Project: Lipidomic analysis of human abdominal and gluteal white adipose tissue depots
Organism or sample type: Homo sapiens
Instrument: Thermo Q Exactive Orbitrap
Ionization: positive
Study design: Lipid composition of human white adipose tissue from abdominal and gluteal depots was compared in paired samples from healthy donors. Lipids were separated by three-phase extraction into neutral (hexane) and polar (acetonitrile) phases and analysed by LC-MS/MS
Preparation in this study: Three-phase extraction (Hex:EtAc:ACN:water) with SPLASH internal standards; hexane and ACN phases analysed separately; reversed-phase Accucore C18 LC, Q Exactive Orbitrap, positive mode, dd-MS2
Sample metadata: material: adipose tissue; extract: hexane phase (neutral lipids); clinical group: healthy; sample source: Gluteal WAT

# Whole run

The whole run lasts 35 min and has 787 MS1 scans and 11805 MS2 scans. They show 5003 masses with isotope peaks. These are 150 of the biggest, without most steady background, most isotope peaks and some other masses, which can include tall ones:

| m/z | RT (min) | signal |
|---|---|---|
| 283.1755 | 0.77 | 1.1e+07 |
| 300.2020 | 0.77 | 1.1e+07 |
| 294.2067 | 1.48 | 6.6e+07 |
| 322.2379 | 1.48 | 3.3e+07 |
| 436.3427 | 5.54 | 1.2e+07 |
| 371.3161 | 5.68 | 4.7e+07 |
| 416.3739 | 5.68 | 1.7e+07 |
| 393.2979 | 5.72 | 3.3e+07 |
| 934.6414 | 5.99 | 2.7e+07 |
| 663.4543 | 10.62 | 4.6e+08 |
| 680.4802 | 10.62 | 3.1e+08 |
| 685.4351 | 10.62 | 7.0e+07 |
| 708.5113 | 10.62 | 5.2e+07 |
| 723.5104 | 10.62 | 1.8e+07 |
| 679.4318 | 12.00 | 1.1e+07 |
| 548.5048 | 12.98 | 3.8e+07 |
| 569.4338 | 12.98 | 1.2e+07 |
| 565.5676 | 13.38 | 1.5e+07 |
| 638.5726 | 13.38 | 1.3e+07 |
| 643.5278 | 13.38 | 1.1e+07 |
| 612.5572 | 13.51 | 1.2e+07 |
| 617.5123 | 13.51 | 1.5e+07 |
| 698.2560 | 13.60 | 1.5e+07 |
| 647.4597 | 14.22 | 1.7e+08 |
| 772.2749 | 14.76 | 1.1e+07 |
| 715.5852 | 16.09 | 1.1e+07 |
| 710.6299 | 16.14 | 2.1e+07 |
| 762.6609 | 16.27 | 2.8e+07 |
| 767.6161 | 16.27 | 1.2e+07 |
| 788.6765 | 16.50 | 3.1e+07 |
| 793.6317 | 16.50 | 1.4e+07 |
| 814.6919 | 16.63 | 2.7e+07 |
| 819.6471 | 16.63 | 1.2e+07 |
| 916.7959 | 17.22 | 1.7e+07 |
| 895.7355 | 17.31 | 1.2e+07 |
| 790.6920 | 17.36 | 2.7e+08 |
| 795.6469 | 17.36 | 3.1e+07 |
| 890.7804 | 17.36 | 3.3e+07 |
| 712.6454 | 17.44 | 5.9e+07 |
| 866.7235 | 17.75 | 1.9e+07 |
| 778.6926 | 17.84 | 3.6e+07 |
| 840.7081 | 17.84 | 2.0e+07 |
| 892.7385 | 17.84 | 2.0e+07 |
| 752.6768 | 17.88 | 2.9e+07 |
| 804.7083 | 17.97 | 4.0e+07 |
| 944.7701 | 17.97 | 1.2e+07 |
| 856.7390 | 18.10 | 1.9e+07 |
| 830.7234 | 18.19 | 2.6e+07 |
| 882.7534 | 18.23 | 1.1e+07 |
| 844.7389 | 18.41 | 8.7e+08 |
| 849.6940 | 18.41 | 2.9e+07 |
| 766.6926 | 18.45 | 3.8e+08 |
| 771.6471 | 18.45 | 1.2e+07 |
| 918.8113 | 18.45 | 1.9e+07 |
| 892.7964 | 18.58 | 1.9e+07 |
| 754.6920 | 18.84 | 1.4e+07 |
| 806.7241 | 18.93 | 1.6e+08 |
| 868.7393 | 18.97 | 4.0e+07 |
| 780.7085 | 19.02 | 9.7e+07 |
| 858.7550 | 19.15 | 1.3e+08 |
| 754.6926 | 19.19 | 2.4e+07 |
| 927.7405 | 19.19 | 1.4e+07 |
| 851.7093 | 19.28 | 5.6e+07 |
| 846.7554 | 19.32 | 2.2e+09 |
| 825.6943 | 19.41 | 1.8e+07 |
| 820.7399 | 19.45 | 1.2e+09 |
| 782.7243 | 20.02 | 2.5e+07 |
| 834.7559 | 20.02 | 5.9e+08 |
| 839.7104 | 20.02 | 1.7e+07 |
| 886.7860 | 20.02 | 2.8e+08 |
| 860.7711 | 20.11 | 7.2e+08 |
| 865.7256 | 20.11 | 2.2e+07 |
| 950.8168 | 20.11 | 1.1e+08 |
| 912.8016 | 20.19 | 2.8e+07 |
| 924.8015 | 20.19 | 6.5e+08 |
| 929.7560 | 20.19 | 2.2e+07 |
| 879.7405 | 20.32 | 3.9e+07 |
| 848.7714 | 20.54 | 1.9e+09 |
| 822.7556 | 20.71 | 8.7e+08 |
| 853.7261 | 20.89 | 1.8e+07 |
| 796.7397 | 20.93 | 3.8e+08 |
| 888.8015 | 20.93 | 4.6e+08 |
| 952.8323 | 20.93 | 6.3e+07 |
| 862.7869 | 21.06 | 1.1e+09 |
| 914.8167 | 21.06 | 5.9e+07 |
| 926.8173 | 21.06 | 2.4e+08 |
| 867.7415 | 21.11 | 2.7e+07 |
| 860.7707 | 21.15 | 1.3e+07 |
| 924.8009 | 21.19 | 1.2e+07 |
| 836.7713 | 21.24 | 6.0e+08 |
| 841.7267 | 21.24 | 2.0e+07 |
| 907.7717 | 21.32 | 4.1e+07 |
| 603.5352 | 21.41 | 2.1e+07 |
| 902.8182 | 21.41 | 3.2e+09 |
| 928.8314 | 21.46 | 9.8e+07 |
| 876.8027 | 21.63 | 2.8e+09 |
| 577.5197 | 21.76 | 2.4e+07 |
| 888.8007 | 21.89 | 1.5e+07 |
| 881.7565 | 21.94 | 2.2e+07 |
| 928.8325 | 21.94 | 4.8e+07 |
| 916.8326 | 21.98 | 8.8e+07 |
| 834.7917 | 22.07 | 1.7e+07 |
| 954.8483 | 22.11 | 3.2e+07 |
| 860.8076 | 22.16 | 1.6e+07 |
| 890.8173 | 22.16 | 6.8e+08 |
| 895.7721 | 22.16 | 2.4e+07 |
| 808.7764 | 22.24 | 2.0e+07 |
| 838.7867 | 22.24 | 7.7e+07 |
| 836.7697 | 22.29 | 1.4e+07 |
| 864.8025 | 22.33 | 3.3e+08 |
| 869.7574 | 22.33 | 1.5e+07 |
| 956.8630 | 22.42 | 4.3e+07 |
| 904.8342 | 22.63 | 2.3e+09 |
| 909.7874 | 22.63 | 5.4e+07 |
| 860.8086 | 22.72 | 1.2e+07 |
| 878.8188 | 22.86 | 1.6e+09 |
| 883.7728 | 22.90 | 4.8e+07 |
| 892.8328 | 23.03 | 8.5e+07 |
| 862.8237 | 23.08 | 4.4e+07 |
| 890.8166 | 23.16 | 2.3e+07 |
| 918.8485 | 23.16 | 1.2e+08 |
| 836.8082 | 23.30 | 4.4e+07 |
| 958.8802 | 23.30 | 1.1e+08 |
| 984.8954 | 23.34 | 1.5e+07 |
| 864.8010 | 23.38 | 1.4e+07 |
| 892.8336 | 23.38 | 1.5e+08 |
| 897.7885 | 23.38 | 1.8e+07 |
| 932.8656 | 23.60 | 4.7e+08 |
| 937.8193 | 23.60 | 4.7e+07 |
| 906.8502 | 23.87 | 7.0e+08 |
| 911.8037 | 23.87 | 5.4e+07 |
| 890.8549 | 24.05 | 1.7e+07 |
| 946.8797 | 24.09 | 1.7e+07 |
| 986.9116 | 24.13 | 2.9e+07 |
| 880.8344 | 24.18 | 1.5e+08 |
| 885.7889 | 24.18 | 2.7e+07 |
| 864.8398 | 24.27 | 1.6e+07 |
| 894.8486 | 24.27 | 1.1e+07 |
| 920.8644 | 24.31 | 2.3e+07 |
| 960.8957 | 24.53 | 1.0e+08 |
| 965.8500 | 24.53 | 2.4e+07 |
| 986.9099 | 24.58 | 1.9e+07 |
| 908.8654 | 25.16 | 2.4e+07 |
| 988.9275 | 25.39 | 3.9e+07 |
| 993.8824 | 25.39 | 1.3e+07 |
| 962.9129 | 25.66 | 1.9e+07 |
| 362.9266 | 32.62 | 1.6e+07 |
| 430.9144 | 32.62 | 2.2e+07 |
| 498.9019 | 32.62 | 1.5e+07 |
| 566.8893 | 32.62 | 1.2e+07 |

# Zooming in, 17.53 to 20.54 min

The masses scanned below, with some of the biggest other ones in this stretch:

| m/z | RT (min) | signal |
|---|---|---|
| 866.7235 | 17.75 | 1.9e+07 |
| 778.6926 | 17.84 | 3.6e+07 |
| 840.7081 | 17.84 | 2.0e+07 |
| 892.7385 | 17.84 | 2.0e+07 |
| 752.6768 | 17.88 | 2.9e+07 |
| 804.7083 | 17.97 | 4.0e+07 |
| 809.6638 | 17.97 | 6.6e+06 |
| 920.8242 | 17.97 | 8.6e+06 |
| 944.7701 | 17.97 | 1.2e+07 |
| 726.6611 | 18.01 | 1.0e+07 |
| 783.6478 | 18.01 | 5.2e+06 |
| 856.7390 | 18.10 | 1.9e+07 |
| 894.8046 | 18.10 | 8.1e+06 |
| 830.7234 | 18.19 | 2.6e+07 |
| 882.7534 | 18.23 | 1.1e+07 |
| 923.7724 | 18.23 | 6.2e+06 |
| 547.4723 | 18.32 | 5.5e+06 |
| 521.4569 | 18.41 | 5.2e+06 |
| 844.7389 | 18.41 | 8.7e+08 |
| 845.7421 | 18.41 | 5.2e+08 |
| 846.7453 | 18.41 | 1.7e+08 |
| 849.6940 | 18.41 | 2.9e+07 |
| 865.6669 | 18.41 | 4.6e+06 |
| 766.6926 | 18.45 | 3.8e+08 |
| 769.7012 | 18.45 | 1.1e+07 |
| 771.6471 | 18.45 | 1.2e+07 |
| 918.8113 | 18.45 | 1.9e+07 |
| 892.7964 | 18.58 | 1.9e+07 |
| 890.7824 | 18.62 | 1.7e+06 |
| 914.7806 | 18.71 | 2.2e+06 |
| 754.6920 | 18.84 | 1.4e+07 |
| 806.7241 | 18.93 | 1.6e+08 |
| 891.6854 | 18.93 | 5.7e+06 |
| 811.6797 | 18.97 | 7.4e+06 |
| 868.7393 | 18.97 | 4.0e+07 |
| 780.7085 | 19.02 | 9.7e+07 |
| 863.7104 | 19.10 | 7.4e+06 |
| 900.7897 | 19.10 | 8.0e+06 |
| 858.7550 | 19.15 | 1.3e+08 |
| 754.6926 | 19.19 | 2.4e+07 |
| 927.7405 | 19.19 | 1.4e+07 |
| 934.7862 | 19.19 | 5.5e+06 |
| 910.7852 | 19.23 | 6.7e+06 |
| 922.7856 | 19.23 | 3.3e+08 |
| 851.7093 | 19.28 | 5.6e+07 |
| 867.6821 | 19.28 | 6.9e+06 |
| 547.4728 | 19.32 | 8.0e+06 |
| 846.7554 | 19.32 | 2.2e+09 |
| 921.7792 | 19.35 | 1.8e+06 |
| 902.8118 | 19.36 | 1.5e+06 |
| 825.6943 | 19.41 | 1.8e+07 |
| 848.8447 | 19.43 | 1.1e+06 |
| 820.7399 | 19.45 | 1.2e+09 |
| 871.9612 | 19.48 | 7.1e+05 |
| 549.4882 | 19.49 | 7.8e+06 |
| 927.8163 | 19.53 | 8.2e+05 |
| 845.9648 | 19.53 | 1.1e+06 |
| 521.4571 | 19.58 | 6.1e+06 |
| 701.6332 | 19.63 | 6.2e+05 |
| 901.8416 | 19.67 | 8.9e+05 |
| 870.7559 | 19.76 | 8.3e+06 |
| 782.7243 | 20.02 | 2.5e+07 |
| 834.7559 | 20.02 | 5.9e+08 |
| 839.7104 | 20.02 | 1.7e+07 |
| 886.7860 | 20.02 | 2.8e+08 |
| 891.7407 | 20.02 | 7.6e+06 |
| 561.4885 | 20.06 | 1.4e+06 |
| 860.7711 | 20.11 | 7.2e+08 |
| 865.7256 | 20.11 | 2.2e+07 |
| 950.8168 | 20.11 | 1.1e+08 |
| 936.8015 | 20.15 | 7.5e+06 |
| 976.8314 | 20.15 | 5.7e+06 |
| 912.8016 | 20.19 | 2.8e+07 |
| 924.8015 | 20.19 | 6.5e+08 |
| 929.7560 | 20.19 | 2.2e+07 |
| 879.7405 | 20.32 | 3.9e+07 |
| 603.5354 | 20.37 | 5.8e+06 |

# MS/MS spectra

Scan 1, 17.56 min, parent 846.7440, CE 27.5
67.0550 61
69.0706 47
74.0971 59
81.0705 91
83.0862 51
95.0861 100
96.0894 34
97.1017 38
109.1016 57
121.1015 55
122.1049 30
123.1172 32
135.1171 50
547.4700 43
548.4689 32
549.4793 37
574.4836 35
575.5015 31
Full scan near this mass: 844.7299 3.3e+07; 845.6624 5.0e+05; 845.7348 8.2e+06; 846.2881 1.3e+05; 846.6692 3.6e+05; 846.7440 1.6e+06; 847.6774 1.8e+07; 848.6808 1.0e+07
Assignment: Ion formula probably C53H98NO6+. The selected precursor is its M+2 isotope peak. (p = 0.66)

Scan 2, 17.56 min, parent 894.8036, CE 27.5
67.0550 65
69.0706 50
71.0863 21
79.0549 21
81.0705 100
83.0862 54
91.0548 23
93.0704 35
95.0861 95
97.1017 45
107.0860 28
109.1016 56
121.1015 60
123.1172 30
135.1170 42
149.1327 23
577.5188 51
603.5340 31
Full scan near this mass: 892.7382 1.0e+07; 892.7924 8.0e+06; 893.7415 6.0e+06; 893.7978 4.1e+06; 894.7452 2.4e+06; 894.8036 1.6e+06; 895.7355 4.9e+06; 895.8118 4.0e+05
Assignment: Ion formula probably C55H106NO7+. The spectrum may be mixed.

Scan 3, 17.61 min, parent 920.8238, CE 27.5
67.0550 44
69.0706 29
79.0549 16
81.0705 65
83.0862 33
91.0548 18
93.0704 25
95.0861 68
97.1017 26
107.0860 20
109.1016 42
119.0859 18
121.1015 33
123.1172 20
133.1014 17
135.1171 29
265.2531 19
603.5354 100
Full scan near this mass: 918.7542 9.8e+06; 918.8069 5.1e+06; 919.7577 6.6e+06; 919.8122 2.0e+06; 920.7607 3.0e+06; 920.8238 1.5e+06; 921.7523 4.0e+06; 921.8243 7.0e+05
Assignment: Ion formula probably C57H108NO7+. The spectrum may be mixed.

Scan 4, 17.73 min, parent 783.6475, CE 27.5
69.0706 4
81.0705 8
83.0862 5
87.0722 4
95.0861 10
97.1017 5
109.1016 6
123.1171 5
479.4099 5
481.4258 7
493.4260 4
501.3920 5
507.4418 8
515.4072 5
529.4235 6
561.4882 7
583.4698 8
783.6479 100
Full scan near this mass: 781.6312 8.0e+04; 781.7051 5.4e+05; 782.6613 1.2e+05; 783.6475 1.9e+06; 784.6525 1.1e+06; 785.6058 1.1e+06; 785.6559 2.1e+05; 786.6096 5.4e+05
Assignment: Ion formula probably C48H88NaO6+.
Annotated peaks:
  783.6479 = C48H88NaO6+ (precursor)
  529.4235 = C32H58NaO4+
  515.4072 = C31H56NaO4+
  501.3920 = C30H54NaO4+
  109.1016 = C8H13+
  97.1017 = C7H13+
  95.0861 = C7H11+
  83.0862 = C6H11+
  81.0705 = C6H9+
  69.0706 = C5H9+

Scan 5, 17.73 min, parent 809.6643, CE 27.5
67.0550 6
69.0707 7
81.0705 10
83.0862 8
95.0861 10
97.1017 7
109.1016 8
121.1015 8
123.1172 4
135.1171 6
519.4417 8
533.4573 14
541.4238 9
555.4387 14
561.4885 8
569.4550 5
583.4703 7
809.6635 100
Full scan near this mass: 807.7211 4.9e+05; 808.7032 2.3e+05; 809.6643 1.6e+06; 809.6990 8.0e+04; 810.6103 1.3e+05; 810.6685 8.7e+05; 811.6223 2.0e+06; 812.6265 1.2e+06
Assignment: C50H90NaO6+; most likely C50H90O6 as [M+Na]+. No structure assigned. (p = 0.82). Likely class: Glycerolipids.
Annotated peaks:
  809.6635 = C50H90NaO6+ (precursor)
  583.4703 = C36H64NaO4+
  569.4550 = C35H62NaO4+
  555.4387 = C34H60NaO4+
  541.4238 = C33H58NaO4+
  109.1016 = C8H13+
  97.1017 = C7H13+
  95.0861 = C7H11+
  83.0862 = C6H11+
  81.0705 = C6H9+
  69.0707 = C5H9+
  67.0550 = C5H7+

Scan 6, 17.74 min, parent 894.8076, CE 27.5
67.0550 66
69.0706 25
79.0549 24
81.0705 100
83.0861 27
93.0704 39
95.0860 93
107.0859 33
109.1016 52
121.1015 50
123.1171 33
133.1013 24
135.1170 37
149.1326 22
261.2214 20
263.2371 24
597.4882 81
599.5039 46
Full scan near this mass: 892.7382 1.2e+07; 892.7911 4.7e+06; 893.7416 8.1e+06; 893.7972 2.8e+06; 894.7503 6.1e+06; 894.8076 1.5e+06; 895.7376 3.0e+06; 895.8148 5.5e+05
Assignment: Low-mass fragments fit 133.1013 C10H13+, 109.1016 C8H13+, 107.0859 C8H11+, 95.0860 C7H11+, 93.0704 C7H9+, 83.0861 C6H11+, 81.0705 C6H9+, 79.0549 C6H7+, 69.0706 C5H9+, 67.0550 C5H7+. The spectrum may be mixed.

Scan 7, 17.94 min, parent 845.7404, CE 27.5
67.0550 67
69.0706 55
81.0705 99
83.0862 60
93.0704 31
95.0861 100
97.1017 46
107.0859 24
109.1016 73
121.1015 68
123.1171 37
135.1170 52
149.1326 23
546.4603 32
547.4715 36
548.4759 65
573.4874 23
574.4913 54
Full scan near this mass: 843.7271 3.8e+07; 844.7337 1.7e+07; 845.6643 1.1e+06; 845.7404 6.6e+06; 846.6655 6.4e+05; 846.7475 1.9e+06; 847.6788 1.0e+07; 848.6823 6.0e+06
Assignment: Low-mass fragments fit 109.1016 C8H13+, 107.0859 C8H11+, 97.1017 C7H13+, 95.0861 C7H11+, 93.0704 C7H9+, 83.0862 C6H11+, 81.0705 C6H9+, 69.0706 C5H9+, 67.0550 C5H7+.

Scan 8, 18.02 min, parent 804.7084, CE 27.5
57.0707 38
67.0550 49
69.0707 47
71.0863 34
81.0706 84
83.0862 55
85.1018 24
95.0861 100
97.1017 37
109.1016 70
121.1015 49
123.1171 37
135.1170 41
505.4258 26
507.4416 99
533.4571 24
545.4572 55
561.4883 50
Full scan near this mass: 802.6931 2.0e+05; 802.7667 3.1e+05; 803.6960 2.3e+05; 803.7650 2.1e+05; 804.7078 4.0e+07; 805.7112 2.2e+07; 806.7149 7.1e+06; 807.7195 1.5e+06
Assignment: This mass peaks at the same time as that of scan 5, and the two masses fit one molecule, C50H90O6, as [M+Na]+ there and [M+NH4]+ here. triacylglycerol; TG 47:3; C50H90O6; [M+NH4]+. Sum composition; the individual chains are not resolved.
Annotated peaks:
  561.4883 = C36H65O4+
  545.4572 = C35H61O4+
  533.4571 = C34H61O4+
  507.4416 = C32H59O4+
  505.4258 = C32H57O4+
  109.1016 = C8H13+
  97.1017 = C7H13+
  95.0861 = C7H11+
  85.1018 = C6H13+
  83.0862 = C6H11+
  81.0706 = C6H9+
  71.0863 = C5H11+
  69.0707 = C5H9+
  67.0550 = C5H7+
  57.0707 = C4H9+

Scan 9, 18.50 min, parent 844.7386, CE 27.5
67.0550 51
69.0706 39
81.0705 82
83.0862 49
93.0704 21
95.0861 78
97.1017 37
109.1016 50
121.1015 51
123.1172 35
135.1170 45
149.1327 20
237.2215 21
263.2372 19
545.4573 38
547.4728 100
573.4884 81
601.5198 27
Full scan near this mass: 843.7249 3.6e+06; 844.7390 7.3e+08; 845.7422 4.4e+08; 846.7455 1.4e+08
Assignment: Level 3: TG 50:4 | C53H94O6 | [M+NH4]+.
Annotated peaks:
  601.5198 = C39H69O4+
  573.4884 = C37H65O4+
  547.4728 = C35H63O4+
  545.4573 = C35H61O4+
  263.2372 = C18H31O+
  237.2215 = C16H29O+
  109.1016 = C8H13+
  97.1017 = C7H13+
  95.0861 = C7H11+
  93.0704 = C7H9+
  83.0862 = C6H11+
  81.0705 = C6H9+
  69.0706 = C5H9+
  67.0550 = C5H7+

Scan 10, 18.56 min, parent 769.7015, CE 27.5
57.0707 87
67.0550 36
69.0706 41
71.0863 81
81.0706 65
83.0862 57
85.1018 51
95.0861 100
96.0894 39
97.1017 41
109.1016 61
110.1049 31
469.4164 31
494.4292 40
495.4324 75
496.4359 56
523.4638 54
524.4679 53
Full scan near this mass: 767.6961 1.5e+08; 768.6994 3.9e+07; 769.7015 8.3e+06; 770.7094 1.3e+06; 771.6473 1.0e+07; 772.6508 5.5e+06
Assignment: The ion is C46H93N2O6+. Another ion of the same compound would help confirm this. (p = 0.93).
Annotated peaks:
  524.4679 = C32H62NO4+
  109.1016 = C8H13+
  97.1017 = C7H13+
  95.0861 = C7H11+
  85.1018 = C6H13+
  83.0862 = C6H11+
  81.0706 = C6H9+
  71.0863 = C5H11+
  69.0706 = C5H9+
  67.0550 = C5H7+
  57.0707 = C4H9+

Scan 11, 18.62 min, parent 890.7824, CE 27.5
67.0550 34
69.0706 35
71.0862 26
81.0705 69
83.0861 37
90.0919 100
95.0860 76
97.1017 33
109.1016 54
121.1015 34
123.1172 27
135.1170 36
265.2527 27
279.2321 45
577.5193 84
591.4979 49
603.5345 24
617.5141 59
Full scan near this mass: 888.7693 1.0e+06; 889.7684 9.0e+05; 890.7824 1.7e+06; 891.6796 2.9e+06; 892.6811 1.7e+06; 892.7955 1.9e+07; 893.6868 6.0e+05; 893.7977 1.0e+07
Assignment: The ion is C55H104NO7+. (p = 0.95). Likely class: Glycerolipids.
Annotated peaks:
  577.5193 = C37H69O4+
  279.2321 = C18H31O2+
  265.2527 = C18H33O+
  109.1016 = C8H13+
  97.1017 = C7H13+
  95.0860 = C7H11+
  83.0861 = C6H11+
  81.0705 = C6H9+
  71.0862 = C5H11+
  69.0706 = C5H9+
  67.0550 = C5H7+

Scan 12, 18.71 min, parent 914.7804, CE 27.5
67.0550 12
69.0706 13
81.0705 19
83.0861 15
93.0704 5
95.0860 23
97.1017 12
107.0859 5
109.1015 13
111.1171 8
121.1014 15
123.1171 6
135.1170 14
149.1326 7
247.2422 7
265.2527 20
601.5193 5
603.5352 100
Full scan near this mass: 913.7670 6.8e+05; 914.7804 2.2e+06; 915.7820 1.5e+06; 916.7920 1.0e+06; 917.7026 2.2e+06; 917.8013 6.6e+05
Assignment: The ion is C55H105NNaO7+. Another ion of the same compound would help confirm this. (p = 0.92).
Annotated peaks:
  265.2527 = C18H33O+
  247.2422 = C18H31+
  111.1171 = C8H15+
  109.1015 = C8H13+
  107.0859 = C8H11+
  97.1017 = C7H13+
  95.0860 = C7H11+
  93.0704 = C7H9+
  83.0861 = C6H11+
  81.0705 = C6H9+
  69.0706 = C5H9+
  67.0550 = C5H7+

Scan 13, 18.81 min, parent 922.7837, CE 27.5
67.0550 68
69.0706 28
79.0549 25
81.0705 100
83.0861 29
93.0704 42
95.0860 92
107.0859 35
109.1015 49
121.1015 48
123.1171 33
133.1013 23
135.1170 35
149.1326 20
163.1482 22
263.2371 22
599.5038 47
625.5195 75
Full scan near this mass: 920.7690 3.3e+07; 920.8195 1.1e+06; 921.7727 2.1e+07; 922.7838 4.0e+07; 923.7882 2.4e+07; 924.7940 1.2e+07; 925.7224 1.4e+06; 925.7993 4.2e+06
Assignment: triacylglycerol; TG 56:7; C59H100O6; [M+NH4]+. Only the total of carbons and double bonds is known.
Annotated peaks:
  625.5195 = C41H69O4+
  599.5038 = C39H67O4+
  263.2371 = C18H31O+
  163.1482 = C12H19+
  133.1013 = C10H13+
  109.1015 = C8H13+
  107.0859 = C8H11+
  95.0860 = C7H11+
  93.0704 = C7H9+
  83.0861 = C6H11+
  81.0705 = C6H9+
  79.0549 = C6H7+
  69.0706 = C5H9+
  67.0550 = C5H7+

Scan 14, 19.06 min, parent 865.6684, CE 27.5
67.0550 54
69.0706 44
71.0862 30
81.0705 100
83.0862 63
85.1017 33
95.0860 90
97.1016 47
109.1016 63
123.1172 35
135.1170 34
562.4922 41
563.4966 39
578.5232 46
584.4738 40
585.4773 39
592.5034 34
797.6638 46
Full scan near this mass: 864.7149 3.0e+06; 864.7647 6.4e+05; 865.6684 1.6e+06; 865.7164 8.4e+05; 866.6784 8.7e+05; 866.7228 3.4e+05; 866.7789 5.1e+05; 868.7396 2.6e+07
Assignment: This mass peaks at the same time as that of scan 9, and the two masses fit one molecule, C53H94O6, as [M+NH4]+ there and [M+K]+ here. The ion is then C53H94KO6+.
Annotated peaks:
  584.4738 = C40H65K+•
  578.5232 = C39H71K+•
  563.4966 = C38H68K+
  109.1016 = C8H13+
  97.1016 = C7H13+
  95.0860 = C7H11+
  85.1017 = C6H13+
  83.0862 = C6H11+
  81.0705 = C6H9+
  71.0862 = C5H11+
  69.0706 = C5H9+
  67.0550 = C5H7+

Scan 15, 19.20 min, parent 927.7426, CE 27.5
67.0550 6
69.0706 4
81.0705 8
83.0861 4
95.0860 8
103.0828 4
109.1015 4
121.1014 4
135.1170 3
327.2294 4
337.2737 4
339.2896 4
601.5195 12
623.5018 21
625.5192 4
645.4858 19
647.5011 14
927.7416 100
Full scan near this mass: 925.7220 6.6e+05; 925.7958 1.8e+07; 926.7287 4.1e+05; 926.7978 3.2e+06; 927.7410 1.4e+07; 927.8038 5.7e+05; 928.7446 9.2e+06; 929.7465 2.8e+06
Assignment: This mass peaks at the same time as that of scan 13, and the two masses fit one molecule, C59H100O6, as [M+NH4]+ there and [M+Na]+ here. That would make the ion C59H100NaO6+.
Annotated peaks:
  927.7416 = C59H100NaO6+ (precursor)
  645.4858 = C41H66NaO4+
  623.5018 = C39H68NaO4+
  337.2737 = C19H38NaO3+
  109.1015 = C8H13+
  95.0860 = C7H11+
  83.0861 = C6H11+
  81.0705 = C6H9+
  69.0706 = C5H9+
  67.0550 = C5H7+

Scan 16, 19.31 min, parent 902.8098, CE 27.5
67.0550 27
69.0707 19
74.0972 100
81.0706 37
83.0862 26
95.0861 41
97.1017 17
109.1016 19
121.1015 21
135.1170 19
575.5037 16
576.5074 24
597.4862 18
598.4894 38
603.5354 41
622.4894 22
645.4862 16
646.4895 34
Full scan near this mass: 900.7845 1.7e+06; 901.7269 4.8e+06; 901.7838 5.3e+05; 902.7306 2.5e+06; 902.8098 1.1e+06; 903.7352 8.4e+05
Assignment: Low-mass fragments fit 109.1016 C8H13+, 97.1017 C7H13+, 95.0861 C7H11+, 83.0862 C6H11+, 81.0706 C6H9+, 74.0972 C4H12N+, 69.0707 C5H9+, 67.0550 C5H7+. The spectrum may be mixed.

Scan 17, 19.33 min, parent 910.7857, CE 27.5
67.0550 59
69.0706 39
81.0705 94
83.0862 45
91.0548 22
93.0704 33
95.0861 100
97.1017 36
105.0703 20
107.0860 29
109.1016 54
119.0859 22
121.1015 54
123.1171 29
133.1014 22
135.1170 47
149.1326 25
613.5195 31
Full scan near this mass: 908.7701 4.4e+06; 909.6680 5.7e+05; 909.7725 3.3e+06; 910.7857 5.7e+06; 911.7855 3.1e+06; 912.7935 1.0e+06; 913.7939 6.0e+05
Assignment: Ion formula probably C58H104NO6+.
Annotated peaks:
  613.5195 = C40H69O4+
  133.1014 = C10H13+
  119.0859 = C9H11+
  109.1016 = C8H13+
  107.0860 = C8H11+
  105.0703 = C8H9+
  97.1017 = C7H13+
  95.0861 = C7H11+
  93.0704 = C7H9+
  91.0548 = C7H7+
  83.0862 = C6H11+
  81.0705 = C6H9+
  69.0706 = C5H9+
  67.0550 = C5H7+

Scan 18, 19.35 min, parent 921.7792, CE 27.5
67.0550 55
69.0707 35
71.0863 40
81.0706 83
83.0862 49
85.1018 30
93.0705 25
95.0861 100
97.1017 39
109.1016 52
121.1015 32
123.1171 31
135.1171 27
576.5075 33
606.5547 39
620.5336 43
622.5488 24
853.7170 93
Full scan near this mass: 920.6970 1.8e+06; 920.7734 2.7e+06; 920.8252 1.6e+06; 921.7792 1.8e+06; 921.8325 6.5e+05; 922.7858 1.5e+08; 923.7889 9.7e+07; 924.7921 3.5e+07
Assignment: Mass differences fit C5H8 to 853.7170. Low-mass fragments fit 109.1016 C8H13+, 97.1017 C7H13+, 95.0861 C7H11+, 93.0705 C7H9+, 85.1018 C6H13+, 83.0862 C6H11+, 81.0706 C6H9+, 71.0863 C5H11+, 69.0707 C5H9+, 67.0550 C5H7+.

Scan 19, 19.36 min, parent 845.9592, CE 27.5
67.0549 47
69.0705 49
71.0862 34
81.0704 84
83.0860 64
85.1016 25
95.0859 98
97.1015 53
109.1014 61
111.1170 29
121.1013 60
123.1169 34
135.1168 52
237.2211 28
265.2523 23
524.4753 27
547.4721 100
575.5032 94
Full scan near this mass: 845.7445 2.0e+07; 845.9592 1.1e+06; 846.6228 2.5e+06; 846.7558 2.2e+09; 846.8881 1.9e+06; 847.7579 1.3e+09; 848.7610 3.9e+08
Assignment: Low-mass fragments fit 111.1170 C8H15+, 109.1014 C8H13+, 97.1015 C7H13+, 95.0859 C7H11+, 85.1016 C6H13+, 83.0860 C6H11+, 81.0704 C6H9+, 71.0862 C5H11+, 69.0705 C5H9+, 67.0549 C5H7+. The spectrum may be mixed.

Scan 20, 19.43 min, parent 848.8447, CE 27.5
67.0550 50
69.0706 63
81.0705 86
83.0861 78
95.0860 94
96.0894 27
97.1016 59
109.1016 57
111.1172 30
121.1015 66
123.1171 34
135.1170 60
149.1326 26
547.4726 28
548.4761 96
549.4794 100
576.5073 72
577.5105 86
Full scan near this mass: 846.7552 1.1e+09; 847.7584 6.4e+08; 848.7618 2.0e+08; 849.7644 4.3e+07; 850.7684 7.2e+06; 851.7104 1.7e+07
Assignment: Low-mass fragments fit 111.1172 C8H15+, 109.1016 C8H13+, 97.1016 C7H13+, 95.0860 C7H11+, 83.0861 C6H11+, 81.0705 C6H9+, 69.0706 C5H9+, 67.0550 C5H7+. The spectrum may be mixed.

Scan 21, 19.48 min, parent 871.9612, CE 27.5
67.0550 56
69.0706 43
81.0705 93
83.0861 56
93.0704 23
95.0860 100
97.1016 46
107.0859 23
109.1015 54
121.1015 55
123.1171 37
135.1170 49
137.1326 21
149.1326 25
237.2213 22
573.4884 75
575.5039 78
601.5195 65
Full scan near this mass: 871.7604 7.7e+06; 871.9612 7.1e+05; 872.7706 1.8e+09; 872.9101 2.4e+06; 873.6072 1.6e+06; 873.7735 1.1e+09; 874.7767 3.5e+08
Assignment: Low-mass fragments fit 137.1326 C10H17+, 109.1015 C8H13+, 107.0859 C8H11+, 97.1016 C7H13+, 95.0860 C7H11+, 93.0704 C7H9+, 83.0861 C6H11+, 81.0705 C6H9+, 69.0706 C5H9+, 67.0550 C5H7+. The spectrum may be mixed.

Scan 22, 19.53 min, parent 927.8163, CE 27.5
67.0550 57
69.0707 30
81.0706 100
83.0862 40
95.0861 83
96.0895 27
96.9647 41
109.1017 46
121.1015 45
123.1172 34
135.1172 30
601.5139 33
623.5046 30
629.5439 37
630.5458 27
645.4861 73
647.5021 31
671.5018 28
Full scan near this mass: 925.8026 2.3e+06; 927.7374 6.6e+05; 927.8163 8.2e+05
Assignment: The ion is C58H107N2O6+. Another ion of the same compound would help confirm this. (p = 0.98).
Annotated peaks:
  647.5021 = C38H67N2O6+
  645.4861 = C38H65N2O6+
  630.5458 = C40H72NO4+
  109.1017 = C8H13+
  95.0861 = C7H11+
  83.0862 = C6H11+
  81.0706 = C6H9+
  69.0707 = C5H9+
  67.0550 = C5H7+

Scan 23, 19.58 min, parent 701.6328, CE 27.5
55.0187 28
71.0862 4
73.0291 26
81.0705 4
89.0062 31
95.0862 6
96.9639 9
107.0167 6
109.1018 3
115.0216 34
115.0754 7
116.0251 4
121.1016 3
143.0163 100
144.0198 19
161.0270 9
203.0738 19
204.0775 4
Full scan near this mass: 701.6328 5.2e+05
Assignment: Low-mass fragments fit 95.0862 C7H11+, 73.0291 C3H5O2+.

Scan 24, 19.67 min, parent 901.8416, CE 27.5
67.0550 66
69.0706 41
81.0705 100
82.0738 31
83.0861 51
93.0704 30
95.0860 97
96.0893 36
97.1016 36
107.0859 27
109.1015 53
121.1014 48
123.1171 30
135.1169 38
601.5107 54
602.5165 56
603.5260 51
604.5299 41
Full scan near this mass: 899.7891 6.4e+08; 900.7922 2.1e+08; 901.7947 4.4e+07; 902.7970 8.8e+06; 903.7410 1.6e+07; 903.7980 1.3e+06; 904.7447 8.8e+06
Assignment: Low-mass fragments fit 109.1015 C8H13+, 107.0859 C8H11+, 97.1016 C7H13+, 95.0860 C7H11+, 93.0704 C7H9+, 83.0861 C6H11+, 81.0705 C6H9+, 69.0706 C5H9+, 67.0550 C5H7+. The spectrum may be mixed.

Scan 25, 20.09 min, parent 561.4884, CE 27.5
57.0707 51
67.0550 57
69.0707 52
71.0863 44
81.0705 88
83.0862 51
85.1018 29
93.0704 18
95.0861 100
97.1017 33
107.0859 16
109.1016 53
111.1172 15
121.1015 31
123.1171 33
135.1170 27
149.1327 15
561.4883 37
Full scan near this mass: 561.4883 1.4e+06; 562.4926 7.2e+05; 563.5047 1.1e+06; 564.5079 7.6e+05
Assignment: The ion is C36H65O4+. (p = 1.00).
Annotated peaks:
  561.4883 = C36H65O4+ (precursor)
  111.1172 = C8H15+
  109.1016 = C8H13+
  107.0859 = C8H11+
  97.1017 = C7H13+
  95.0861 = C7H11+
  93.0704 = C7H9+
  85.1018 = C6H13+
  83.0862 = C6H11+
  81.0705 = C6H9+
  71.0863 = C5H11+
  69.0707 = C5H9+
  67.0550 = C5H7+
  57.0707 = C4H9+

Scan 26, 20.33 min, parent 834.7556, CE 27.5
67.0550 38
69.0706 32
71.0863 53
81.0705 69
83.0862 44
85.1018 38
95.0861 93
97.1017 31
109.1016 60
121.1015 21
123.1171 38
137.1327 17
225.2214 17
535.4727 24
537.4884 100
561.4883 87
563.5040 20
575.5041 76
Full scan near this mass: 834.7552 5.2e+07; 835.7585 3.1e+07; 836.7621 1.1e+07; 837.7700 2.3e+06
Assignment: triacylglycerol; TG 49:2; C52H96O6; [M+NH4]+.
Annotated peaks:
  575.5041 = C37H67O4+
  563.5040 = C36H67O4+
  561.4883 = C36H65O4+
  537.4884 = C34H65O4+
  535.4727 = C34H63O4+
  225.2214 = C15H29O+
  137.1327 = C10H17+
  109.1016 = C8H13+
  97.1017 = C7H13+
  95.0861 = C7H11+
  85.1018 = C6H13+
  83.0862 = C6H11+
  81.0705 = C6H9+
  71.0863 = C5H11+
  69.0706 = C5H9+
  67.0550 = C5H7+

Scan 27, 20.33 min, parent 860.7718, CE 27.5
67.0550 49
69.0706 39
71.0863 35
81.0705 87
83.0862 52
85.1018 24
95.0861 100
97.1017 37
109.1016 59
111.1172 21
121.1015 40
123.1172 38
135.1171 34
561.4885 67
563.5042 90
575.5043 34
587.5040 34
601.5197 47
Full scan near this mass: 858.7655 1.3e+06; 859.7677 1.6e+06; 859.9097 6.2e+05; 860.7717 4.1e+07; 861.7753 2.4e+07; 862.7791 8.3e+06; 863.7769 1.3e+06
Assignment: triacylglycerol; TG 51:3; C54H98O6; [M+NH4]+. Sum composition; the individual chains are not resolved.
Annotated peaks:
  601.5197 = C39H69O4+
  587.5040 = C38H67O4+
  575.5043 = C37H67O4+
  563.5042 = C36H67O4+
  561.4885 = C36H65O4+
  111.1172 = C8H15+
  109.1016 = C8H13+
  97.1017 = C7H13+
  95.0861 = C7H11+
  85.1018 = C6H13+
  83.0862 = C6H11+
  81.0705 = C6H9+
  71.0863 = C5H11+
  69.0706 = C5H9+
  67.0550 = C5H7+

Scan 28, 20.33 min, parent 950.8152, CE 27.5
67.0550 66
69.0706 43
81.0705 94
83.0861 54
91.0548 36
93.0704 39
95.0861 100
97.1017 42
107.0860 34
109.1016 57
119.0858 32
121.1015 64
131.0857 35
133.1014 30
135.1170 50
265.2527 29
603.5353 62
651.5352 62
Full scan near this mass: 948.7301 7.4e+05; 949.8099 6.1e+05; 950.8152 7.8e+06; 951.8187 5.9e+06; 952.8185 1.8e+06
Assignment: Level 3: TG 58:7 | C61H104O6 | [M+NH4]+.
Annotated peaks:
  651.5352 = C43H71O4+
  603.5353 = C39H71O4+
  265.2527 = C18H33O+
  133.1014 = C10H13+
  131.0857 = C10H11+
  119.0858 = C9H11+
  109.1016 = C8H13+
  107.0860 = C8H11+
  97.1017 = C7H13+
  95.0861 = C7H11+
  93.0704 = C7H9+
  91.0548 = C7H7+
  83.0861 = C6H11+
  81.0705 = C6H9+
  69.0706 = C5H9+
  67.0550 = C5H7+

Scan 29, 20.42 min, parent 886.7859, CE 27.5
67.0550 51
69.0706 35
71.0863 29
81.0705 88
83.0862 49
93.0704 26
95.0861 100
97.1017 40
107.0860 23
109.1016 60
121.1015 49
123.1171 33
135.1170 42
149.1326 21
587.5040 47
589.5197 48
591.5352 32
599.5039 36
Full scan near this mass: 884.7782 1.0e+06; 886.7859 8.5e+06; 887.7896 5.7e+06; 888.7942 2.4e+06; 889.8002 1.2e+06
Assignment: [M+NH4]+ of TG 53:4, C56H100O6 (rule-based lipid annotation).
Annotated peaks:
  599.5039 = C39H67O4+
  591.5352 = C38H71O4+
  589.5197 = C38H69O4+
  587.5040 = C38H67O4+
  109.1016 = C8H13+
  107.0860 = C8H11+
  97.1017 = C7H13+
  95.0861 = C7H11+
  93.0704 = C7H9+
  83.0862 = C6H11+
  81.0705 = C6H9+
  71.0863 = C5H11+
  69.0706 = C5H9+
  67.0550 = C5H7+

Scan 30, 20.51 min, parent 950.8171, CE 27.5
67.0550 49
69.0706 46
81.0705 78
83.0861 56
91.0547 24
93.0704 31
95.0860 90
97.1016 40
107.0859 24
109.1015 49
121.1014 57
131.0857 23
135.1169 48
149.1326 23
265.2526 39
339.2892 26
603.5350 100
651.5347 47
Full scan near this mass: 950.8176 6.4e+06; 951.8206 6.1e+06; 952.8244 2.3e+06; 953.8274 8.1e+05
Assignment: Ion formula probably C61H108NO6+.
Annotated peaks:
  603.5350 = C39H71O4+
  131.0857 = C10H11+
  109.1015 = C8H13+
  107.0859 = C8H11+
  97.1016 = C7H13+
  95.0860 = C7H11+
  93.0704 = C7H9+
  91.0547 = C7H7+
  83.0861 = C6H11+
  81.0705 = C6H9+
  69.0706 = C5H9+
  67.0550 = C5H7+

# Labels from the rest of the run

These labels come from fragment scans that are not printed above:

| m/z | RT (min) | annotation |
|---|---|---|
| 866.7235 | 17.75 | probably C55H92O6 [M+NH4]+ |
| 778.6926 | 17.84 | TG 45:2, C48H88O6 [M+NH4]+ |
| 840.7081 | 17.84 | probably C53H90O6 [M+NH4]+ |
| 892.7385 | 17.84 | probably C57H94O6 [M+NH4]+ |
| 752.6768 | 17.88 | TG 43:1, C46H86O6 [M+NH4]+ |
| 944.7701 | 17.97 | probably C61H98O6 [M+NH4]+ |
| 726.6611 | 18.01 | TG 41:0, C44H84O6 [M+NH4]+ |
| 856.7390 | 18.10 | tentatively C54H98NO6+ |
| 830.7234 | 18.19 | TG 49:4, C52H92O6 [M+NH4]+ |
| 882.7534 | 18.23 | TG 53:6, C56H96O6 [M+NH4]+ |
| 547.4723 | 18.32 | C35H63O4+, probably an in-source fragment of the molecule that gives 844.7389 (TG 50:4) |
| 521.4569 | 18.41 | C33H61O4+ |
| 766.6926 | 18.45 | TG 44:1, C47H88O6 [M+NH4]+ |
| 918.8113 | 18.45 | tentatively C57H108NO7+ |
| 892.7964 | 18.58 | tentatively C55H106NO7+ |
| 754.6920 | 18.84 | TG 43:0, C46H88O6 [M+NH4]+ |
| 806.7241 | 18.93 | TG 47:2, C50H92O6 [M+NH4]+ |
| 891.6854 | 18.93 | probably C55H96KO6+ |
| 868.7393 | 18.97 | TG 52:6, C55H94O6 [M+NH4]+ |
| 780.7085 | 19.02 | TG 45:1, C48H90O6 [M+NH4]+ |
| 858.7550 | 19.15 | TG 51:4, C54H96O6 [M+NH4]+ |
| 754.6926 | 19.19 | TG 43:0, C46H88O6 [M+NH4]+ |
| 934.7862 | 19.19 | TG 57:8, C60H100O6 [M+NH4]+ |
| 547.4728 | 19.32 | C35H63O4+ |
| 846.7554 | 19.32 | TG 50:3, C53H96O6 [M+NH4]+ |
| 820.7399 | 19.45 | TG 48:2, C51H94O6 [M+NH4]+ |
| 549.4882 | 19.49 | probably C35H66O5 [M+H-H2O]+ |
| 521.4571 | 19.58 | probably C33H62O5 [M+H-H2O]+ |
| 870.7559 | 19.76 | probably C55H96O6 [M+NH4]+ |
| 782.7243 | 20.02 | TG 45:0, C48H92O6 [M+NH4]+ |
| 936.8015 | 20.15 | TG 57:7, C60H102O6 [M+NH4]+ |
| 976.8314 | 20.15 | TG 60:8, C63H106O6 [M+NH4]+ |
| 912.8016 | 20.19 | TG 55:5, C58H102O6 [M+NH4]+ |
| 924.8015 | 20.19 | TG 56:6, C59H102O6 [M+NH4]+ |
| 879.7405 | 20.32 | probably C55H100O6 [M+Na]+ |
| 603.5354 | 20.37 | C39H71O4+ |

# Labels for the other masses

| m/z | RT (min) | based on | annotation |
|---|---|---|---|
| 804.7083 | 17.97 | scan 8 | TG 47:3, C50H90O6 [M+NH4]+ |
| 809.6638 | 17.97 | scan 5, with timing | probably [M+Na]+ of the molecule that gives 804.7083 (TG 47:3) |
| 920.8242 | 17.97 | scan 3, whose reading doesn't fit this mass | not assigned |
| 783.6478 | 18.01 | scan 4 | tentatively C48H88NaO6+ |
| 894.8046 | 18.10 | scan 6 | not assigned |
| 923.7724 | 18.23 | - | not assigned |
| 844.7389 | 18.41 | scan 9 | TG 50:4, C53H94O6 [M+NH4]+ |
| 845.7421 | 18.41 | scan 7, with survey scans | probably an isotope peak of 844.7389 |
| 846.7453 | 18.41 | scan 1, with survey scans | probably an isotope peak of 844.7389 |
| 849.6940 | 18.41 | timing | probably [M+Na]+ of the molecule that gives 844.7389 (TG 50:4) |
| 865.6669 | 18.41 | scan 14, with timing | probably [M+K]+ of the molecule that gives 844.7389 (TG 50:4) |
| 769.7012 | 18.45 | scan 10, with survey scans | probably an isotope peak of 766.6926, and not the ion that its scan alone suggests |
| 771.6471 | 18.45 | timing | probably [M+Na]+ of the molecule that gives 766.6926 (TG 44:1) |
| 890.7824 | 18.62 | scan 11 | C55H104NO7+ |
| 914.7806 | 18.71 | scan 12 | probably C55H105NNaO7+ |
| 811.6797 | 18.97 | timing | probably [M+Na]+ of the molecule that gives 806.7241 (TG 47:2) |
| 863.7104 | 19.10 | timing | probably [M+Na]+ of the molecule that gives 858.7550 (TG 51:4) |
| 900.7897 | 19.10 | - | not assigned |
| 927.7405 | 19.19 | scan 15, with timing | probably [M+Na]+ of the molecule that gives 922.7856 (TG 56:7) |
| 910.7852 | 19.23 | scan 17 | tentatively C58H104NO6+ |
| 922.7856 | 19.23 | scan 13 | TG 56:7, C59H100O6 [M+NH4]+ |
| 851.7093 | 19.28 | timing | probably [M+Na]+ of the molecule that gives 846.7554 (TG 50:3) |
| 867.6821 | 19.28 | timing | probably [M+K]+ of the molecule that gives 846.7554 (TG 50:3) |
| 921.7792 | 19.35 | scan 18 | not assigned |
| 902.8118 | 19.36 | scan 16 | not assigned |
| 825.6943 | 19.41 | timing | probably [M+Na]+ of the molecule that gives 820.7399 (TG 48:2) |
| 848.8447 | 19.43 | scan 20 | not assigned |
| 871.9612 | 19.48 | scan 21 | not assigned |
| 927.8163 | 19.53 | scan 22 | probably C58H107N2O6+ |
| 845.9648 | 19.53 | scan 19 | not assigned |
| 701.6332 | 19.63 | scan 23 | not assigned |
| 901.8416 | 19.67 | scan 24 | not assigned |
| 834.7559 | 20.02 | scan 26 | TG 49:2, C52H96O6 [M+NH4]+ |
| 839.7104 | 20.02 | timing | probably [M+Na]+ of the molecule that gives 834.7559 (TG 49:2) |
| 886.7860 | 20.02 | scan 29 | TG 53:4, C56H100O6 [M+NH4]+ |
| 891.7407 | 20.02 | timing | probably [M+Na]+ of the molecule that gives 886.7860 (TG 53:4) |
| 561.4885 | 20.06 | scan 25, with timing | C36H65O4+, probably an in-source fragment of the molecule that gives 860.7711 (TG 51:3) |
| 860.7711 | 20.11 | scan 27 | TG 51:3, C54H98O6 [M+NH4]+ |
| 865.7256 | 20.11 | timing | probably [M+Na]+ of the molecule that gives 860.7711 (TG 51:3) |
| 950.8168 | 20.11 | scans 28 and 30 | TG 58:7, C61H104O6 [M+NH4]+ |
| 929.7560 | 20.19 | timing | probably [M+Na]+ of the molecule that gives 924.8015 (TG 56:6) |

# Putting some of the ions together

- At 17.97 min, 2 masses probably come from one molecule, TG 47:3 (C50H90O6): 804.7083 [M+NH4]+ and 809.6638 [M+Na]+.
- At 18.41 min, 4 masses probably come from one molecule, TG 50:4 (C53H94O6): 844.7389 [M+NH4]+, 849.6940 [M+Na]+, 865.6669 [M+K]+ and 547.4723 fragment.
- At 18.45 min, 2 masses probably come from one molecule, TG 44:1 (C47H88O6): 766.6926 [M+NH4]+ and 771.6471 [M+Na]+.
- At 18.93 min, 2 masses probably come from one molecule, TG 47:2 (C50H92O6): 806.7241 [M+NH4]+ and 811.6797 [M+Na]+.
- At 19.15 min, 2 masses probably come from one molecule, TG 51:4 (C54H96O6): 858.7550 [M+NH4]+ and 863.7104 [M+Na]+.
- At 19.23 min, 2 masses probably come from one molecule, TG 56:7 (C59H100O6): 922.7856 [M+NH4]+ and 927.7405 [M+Na]+.
- At 19.32 min, 3 masses probably come from one molecule, TG 50:3 (C53H96O6): 846.7554 [M+NH4]+, 851.7093 [M+Na]+ and 867.6821 [M+K]+.
- At 19.45 min, 2 masses probably come from one molecule, TG 48:2 (C51H94O6): 820.7399 [M+NH4]+ and 825.6943 [M+Na]+.
- At 20.02 min, 2 masses probably come from one molecule, TG 49:2 (C52H96O6): 834.7559 [M+NH4]+ and 839.7104 [M+Na]+.
- At 20.02 min, 2 masses probably come from one molecule, TG 53:4 (C56H100O6): 886.7860 [M+NH4]+ and 891.7407 [M+Na]+.
- At 20.11 min, 3 masses probably come from one molecule, TG 51:3 (C54H98O6): 860.7711 [M+NH4]+, 865.7256 [M+Na]+ and 561.4885 fragment.
- At 20.19 min, 2 masses probably come from one molecule, TG 56:6 (C59H102O6): 924.8015 [M+NH4]+ and 929.7560 [M+Na]+.